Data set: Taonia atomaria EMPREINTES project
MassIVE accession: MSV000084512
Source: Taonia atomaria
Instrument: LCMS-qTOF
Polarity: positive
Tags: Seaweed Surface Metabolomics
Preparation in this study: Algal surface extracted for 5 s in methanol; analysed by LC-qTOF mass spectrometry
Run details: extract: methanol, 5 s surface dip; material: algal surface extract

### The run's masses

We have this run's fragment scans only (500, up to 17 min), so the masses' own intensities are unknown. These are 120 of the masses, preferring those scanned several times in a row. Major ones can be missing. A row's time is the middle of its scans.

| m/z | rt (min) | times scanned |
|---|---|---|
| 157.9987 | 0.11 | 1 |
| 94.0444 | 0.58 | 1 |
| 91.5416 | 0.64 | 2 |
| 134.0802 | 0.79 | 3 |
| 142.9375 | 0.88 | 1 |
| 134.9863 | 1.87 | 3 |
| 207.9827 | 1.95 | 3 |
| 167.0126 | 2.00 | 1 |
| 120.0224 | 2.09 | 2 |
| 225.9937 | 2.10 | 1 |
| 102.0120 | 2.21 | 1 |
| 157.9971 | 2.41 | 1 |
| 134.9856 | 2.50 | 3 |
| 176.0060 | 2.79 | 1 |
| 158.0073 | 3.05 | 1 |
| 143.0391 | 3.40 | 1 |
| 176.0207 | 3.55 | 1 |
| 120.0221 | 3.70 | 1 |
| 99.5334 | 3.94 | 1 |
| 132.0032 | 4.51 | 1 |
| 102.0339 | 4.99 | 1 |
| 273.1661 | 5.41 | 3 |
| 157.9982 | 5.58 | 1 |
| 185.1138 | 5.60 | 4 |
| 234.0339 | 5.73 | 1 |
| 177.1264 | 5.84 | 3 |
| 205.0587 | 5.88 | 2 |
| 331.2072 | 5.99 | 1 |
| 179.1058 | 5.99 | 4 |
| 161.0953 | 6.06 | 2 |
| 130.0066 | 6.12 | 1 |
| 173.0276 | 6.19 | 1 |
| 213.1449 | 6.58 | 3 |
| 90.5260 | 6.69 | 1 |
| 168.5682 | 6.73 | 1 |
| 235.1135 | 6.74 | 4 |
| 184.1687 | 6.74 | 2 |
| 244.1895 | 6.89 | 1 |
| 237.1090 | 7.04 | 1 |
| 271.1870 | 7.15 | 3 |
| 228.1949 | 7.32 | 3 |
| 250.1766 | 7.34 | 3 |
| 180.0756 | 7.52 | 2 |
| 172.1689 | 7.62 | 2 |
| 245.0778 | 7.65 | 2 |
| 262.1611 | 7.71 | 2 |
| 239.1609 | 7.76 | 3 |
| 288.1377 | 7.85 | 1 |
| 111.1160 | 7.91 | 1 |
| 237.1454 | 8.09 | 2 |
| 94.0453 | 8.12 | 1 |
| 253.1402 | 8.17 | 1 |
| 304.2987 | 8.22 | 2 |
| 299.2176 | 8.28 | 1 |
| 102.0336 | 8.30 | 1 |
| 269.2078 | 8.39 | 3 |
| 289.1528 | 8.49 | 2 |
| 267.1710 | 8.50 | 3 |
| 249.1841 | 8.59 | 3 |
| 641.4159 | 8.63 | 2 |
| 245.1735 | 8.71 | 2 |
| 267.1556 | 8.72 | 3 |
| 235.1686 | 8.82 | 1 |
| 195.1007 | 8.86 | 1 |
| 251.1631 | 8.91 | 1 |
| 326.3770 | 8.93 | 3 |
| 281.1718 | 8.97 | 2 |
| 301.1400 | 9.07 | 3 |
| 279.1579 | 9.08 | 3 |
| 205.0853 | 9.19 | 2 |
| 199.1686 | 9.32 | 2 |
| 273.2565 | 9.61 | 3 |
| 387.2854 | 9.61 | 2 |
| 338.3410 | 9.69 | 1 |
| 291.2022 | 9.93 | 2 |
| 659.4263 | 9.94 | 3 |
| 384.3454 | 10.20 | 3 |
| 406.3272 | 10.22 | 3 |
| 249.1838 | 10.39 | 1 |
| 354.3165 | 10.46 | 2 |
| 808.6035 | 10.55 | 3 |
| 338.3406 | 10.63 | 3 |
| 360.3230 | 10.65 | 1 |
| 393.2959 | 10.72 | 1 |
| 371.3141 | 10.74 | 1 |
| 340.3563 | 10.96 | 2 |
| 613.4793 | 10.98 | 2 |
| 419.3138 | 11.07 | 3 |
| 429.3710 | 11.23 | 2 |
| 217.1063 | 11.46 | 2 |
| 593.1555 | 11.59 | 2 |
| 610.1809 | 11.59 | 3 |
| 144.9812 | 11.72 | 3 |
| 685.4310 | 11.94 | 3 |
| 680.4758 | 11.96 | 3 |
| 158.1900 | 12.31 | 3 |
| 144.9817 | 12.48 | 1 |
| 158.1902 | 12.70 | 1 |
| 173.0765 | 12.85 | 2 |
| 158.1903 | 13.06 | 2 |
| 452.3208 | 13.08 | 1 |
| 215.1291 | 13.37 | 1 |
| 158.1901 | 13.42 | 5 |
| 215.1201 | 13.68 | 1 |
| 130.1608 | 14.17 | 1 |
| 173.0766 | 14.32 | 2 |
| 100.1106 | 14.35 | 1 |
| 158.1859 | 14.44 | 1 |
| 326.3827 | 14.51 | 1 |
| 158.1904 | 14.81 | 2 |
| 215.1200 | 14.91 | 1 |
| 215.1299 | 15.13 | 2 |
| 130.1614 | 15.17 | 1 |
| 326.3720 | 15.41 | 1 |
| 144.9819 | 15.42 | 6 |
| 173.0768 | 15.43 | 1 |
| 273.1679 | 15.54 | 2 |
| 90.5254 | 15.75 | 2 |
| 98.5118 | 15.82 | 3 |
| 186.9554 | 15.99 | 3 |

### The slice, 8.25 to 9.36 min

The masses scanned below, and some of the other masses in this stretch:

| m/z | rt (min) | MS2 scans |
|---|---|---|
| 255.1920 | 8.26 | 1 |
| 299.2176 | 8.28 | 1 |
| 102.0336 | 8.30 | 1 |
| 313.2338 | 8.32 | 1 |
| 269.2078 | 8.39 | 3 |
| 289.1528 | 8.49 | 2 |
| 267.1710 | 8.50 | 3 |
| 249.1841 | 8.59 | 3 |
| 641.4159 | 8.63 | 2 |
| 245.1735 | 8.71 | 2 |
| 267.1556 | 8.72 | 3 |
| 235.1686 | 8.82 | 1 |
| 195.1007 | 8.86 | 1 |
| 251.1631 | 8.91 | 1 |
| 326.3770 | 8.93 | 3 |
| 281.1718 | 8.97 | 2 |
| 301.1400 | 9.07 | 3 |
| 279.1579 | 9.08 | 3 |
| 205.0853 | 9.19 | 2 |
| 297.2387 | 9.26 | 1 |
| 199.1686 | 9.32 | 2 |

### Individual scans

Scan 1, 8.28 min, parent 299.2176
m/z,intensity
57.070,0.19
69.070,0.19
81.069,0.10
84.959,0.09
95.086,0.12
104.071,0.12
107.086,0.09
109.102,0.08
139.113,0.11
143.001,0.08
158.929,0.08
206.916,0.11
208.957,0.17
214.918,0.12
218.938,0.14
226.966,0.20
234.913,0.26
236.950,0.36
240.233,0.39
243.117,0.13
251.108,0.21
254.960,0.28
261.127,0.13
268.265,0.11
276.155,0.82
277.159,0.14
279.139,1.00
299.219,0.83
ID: By mass alone: 109.102 C8H13+, 107.086 C8H11+, 95.086 C7H11+, 69.070 C5H9+, 57.070 C4H9+. No formula scored well. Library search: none.

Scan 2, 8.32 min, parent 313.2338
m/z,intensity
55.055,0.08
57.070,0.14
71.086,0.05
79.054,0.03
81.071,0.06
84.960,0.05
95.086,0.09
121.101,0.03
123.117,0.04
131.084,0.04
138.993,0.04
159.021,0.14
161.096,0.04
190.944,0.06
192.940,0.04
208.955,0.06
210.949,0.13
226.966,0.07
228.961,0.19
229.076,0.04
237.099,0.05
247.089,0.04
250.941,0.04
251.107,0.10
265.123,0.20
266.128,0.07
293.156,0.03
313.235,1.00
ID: By mass alone: 123.117 C9H15+, 95.086 C7H11+, 81.071 C6H9+, 79.054 C6H7+, 71.086 C5H11+, 57.070 C4H9+, 55.055 C4H7+. No formula scored well. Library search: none.

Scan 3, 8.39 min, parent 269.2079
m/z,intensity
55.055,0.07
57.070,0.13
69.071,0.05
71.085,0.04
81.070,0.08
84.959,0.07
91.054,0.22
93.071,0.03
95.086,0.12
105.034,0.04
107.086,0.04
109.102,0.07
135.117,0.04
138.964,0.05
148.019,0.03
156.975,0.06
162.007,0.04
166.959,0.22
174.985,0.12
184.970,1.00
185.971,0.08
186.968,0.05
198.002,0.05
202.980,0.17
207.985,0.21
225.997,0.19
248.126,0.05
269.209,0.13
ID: Ion formula probably C16H29O3+. This spectrum alone may not be enough to confirm it. Some main peaks are unassigned, so the spectrum may be mixed.

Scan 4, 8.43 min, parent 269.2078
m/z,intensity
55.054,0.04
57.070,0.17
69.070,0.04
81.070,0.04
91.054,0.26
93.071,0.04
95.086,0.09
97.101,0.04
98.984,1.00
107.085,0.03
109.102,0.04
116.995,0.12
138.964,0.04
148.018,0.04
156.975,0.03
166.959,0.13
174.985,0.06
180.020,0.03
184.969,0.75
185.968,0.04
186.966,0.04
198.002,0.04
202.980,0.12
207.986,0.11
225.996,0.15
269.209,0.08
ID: Ion formula probably C16H29O3+. This spectrum alone may not be enough to confirm it. Some main peaks are unassigned, so the spectrum may be mixed.

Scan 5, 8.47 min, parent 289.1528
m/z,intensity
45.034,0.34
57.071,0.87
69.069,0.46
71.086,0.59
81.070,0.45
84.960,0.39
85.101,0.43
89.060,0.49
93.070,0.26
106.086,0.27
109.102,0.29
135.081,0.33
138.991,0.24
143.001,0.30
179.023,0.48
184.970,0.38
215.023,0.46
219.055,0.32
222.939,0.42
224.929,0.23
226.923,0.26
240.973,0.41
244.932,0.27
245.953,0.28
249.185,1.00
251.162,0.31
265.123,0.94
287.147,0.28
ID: The ion is C12H27NaO4P+. This ion alone may not settle the call. Some main peaks are unassigned, so the spectrum may be mixed.

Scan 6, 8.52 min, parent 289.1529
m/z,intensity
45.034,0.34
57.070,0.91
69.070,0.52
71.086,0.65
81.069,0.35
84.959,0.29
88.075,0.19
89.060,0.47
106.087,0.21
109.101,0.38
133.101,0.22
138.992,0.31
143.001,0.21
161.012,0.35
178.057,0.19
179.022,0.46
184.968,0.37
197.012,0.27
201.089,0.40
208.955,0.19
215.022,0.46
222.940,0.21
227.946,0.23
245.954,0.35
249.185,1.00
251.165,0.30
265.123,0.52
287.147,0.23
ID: The ion is C12H27NaO4P+. This ion alone may not settle the call. Some main peaks are unassigned, so the spectrum may be mixed.

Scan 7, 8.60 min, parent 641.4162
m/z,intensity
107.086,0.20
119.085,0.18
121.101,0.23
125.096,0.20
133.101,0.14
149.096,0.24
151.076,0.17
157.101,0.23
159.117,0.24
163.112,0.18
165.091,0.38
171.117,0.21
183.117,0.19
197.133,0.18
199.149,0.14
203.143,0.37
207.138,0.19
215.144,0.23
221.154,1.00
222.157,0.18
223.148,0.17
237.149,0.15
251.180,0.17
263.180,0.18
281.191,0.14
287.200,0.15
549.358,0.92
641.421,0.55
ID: By mass alone: 171.117 C13H15+, 159.117 C12H15+, 157.101 C12H13+, 133.101 C10H13+, 121.101 C9H13+, 119.085 C9H11+, 107.086 C8H11+. Formula candidates: C42H57O5+, score 0.19. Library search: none.

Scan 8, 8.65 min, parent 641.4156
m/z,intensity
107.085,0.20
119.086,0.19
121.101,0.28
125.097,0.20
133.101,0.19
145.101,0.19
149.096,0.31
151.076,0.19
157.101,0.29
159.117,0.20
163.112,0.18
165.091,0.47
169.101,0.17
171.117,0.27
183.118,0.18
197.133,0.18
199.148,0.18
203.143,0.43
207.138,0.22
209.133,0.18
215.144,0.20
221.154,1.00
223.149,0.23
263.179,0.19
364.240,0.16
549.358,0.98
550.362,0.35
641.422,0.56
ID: By mass alone: 171.117 C13H15+, 169.101 C13H13+, 159.117 C12H15+, 157.101 C12H13+, 145.101 C11H13+, 133.101 C10H13+, 121.101 C9H13+, 119.086 C9H11+, 107.085 C8H11+. Formula candidates: C42H57O5+, score 0.17; C35H62O8P+, score 0.15. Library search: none.

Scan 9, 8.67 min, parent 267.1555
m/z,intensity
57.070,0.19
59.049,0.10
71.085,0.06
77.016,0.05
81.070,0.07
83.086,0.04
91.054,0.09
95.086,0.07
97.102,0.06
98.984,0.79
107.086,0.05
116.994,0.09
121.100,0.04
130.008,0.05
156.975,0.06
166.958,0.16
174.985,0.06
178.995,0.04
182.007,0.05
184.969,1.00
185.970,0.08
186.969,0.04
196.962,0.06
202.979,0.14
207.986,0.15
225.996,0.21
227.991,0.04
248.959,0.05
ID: Ion formula probably C13H24NaO4+. Some main peaks are unassigned, so the spectrum may be mixed.

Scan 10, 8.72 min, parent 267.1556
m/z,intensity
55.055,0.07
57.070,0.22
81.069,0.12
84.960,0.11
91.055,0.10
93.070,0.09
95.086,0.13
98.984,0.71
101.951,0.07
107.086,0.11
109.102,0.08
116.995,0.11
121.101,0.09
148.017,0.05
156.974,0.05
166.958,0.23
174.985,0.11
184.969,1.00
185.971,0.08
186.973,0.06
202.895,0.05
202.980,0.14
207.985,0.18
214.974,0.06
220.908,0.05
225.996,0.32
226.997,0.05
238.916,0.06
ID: The ion is C13H24NaO4+. This ion alone may not settle the call. Some main peaks are unassigned, so the spectrum may be mixed.

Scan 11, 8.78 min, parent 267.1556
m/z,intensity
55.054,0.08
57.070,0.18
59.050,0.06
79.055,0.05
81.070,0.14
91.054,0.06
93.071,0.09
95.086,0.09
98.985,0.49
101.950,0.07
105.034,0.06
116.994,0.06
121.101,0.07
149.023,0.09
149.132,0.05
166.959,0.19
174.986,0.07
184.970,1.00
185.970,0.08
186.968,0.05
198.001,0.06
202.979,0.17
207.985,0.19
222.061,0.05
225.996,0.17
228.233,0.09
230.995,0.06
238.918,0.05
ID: Ion formula probably C13H24NaO4+. This ion alone may not settle the call. Some main peaks are unassigned, so the spectrum may be mixed.

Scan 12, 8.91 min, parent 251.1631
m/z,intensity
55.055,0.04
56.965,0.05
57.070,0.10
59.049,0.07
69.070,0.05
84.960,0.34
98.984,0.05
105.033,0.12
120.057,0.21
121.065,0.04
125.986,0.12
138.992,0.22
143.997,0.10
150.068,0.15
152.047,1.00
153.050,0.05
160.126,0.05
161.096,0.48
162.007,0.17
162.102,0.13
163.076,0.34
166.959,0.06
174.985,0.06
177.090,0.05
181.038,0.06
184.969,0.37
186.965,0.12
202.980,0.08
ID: C15H23O3+; most likely C15H22O3 as [M+H]+. No structure assigned.
Peaks: 177.090: C11H13O2+ loss of C4H10O | 163.076: C10H11O2+ loss of C5H12O | 161.096: C11H13O+ loss of C4H10O2 | 121.065: C8H9O+ loss of C7H14O2 | 105.033: C7H5O+ loss of C8H18O2 | 69.070: C5H9+ loss of C10H14O3 | 59.049: C3H7O+ loss of C12H16O2 | 57.070: C4H9+ loss of C11H14O3 | 55.055: C4H7+ loss of C11H16O3

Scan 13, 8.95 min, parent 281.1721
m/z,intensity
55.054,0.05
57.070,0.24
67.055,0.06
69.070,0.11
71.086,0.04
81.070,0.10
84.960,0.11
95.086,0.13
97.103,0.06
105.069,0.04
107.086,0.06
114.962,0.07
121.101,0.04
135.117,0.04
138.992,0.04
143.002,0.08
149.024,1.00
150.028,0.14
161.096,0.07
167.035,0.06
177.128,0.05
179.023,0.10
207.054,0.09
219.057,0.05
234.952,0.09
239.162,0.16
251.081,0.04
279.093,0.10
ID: Ion formula probably C14H26NaO4+. This spectrum alone may not be enough to confirm it.

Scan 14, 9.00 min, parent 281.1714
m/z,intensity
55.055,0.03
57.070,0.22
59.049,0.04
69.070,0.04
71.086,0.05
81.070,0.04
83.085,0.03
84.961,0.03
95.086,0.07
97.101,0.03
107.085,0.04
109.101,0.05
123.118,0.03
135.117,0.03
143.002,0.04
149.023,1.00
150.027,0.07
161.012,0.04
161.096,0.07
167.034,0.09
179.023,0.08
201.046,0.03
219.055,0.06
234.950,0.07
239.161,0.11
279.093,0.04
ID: Ion formula probably C14H26NaO4+. This ion alone may not settle the call.

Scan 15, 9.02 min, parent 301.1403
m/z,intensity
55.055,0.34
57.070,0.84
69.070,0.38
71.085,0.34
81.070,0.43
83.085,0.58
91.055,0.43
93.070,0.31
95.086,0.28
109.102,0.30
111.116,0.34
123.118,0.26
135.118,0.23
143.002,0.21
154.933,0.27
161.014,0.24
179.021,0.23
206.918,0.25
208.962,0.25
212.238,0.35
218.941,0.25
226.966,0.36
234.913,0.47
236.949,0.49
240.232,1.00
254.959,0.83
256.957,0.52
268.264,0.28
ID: Ion formula probably C16H22NaO4+. A better scan would help confirm this. Some main peaks are unassigned, so the spectrum may be mixed.

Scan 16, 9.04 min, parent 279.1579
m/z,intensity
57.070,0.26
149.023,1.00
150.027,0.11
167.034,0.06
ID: Tentatively Dibutyl phthalate, CCCCOC(=O)c1ccccc1C(=O)OCCCC or a related isomer (C16H22O4, [M+H]+). Likely class: Benzene and substituted derivatives.
Peaks: 167.034: C8H7O4+ loss of C8H16 | 149.023: C8H5O3+ loss of C8H18O | 57.070: C4H9+

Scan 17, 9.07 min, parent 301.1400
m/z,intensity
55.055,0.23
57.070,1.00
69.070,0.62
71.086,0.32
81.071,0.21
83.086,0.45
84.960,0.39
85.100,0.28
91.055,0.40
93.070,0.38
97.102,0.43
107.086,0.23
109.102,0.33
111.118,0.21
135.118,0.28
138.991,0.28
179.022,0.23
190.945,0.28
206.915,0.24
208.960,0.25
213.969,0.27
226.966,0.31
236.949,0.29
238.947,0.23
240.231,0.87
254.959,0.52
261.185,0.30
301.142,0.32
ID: Comes out with scan 16, and together they fit one molecule, C16H22O4, as [M+H]+ there and [M+Na]+ here. That would make the ion C16H22NaO4+.

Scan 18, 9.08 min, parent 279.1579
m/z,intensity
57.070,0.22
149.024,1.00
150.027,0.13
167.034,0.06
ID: Tentatively Dibutyl phthalate, CCCCOC(=O)c1ccccc1C(=O)OCCCC or a related isomer (C16H22O4, [M+H]+). Likely class: Benzene and substituted derivatives.
Peaks: 167.034: C8H7O4+ loss of C8H16 | 149.024: C8H5O3+ loss of C8H18O | 57.070: C4H9+

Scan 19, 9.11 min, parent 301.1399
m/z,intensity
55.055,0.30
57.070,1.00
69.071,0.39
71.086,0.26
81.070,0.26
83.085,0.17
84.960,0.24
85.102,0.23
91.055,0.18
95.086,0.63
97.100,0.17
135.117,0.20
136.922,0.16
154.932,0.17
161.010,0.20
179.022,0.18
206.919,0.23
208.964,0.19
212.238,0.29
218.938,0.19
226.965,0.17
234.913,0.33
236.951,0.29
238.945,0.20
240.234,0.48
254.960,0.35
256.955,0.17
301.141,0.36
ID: Appears at about the same time as scan 16, and the two masses fit one molecule, C16H22O4, as [M+H]+ there and [M+Na]+ here. The ion is then C16H22NaO4+.

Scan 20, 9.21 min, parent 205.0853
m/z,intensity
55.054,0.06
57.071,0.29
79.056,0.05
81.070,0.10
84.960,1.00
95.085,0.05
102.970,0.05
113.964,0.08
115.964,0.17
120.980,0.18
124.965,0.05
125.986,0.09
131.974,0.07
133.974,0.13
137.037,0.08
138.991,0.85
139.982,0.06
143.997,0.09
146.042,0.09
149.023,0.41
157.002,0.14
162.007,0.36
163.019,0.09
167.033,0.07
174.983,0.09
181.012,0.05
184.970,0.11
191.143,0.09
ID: Ion formula probably C12H13O3+. Some main peaks are unassigned, so the spectrum may be mixed.

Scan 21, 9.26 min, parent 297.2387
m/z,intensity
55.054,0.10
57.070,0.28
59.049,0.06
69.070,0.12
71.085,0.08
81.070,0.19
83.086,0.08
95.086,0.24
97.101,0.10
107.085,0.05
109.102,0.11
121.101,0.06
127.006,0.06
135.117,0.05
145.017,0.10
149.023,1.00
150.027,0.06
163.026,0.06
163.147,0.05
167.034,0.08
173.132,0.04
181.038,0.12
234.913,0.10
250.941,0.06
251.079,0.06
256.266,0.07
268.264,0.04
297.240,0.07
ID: By mass alone: 109.102 C8H13+, 97.101 C7H13+, 95.086 C7H11+, 83.086 C6H11+, 81.070 C6H9+, 71.085 C5H11+, 69.070 C5H9+, 59.049 C3H7O+, 57.070 C4H9+, 55.054 C4H7+. No formula scored well. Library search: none.

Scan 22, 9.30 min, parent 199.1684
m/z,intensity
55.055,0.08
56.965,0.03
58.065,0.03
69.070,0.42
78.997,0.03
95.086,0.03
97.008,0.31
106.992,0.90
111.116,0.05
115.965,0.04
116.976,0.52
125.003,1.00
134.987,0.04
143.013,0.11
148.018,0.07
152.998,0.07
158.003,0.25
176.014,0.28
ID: C12H23O2+; most likely C12H22O2 as [M+H]+. No structure assigned. Some main peaks are unassigned, so the spectrum may be mixed.

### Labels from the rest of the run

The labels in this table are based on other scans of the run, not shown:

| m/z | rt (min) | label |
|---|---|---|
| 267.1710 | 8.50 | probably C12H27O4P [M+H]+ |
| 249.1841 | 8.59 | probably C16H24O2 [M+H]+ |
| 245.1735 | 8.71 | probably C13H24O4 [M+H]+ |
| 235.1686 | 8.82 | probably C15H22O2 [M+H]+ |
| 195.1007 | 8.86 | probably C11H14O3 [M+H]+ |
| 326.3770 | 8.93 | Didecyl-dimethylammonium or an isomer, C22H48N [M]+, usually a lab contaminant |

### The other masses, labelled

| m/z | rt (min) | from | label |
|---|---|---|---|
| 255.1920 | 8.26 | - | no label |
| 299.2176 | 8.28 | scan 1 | no label |
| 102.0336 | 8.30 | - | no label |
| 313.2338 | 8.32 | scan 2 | no label |
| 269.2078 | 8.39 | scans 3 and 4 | tentatively C16H29O3+ (the spectrum may be mixed) |
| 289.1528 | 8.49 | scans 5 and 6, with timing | probably [M+Na]+ of the molecule that gives 267.1710 (C12H27O4P) |
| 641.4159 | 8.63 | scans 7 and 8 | no label |
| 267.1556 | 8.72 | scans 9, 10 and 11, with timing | probably [M+Na]+ of the molecule that gives 245.1735 (C13H24O4) |
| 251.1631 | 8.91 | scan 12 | probably C15H22O3 [M+H]+ |
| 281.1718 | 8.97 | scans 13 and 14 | tentatively C14H26NaO4+ |
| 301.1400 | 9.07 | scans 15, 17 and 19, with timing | probably [M+Na]+ of the molecule that gives 279.1579 (tentatively Dibutyl phthalate or an isomer), usually a lab contaminant |
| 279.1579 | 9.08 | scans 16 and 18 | tentatively Dibutyl phthalate or an isomer, C16H22O4 [M+H]+, usually a lab contaminant |
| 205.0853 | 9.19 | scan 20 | tentatively C12H13O3+ (the spectrum may be mixed) |
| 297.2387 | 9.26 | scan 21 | no label |
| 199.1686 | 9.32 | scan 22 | probably C12H22O2 [M+H]+ (the spectrum may be mixed) |

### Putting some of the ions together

- At 8.50 min, 2 masses probably come from one molecule, C12H27O4P: 267.1710 [M+H]+ and 289.1528 [M+Na]+.
- At 8.71 min, 2 masses probably come from one molecule, C13H24O4: 245.1735 [M+H]+ and 267.1556 [M+Na]+.
- At 9.08 min, 2 masses probably come from one molecule, tentatively Dibutyl phthalate or an isomer (C16H22O4), usually a lab contaminant: 279.1579 [M+H]+ and 301.1400 [M+Na]+.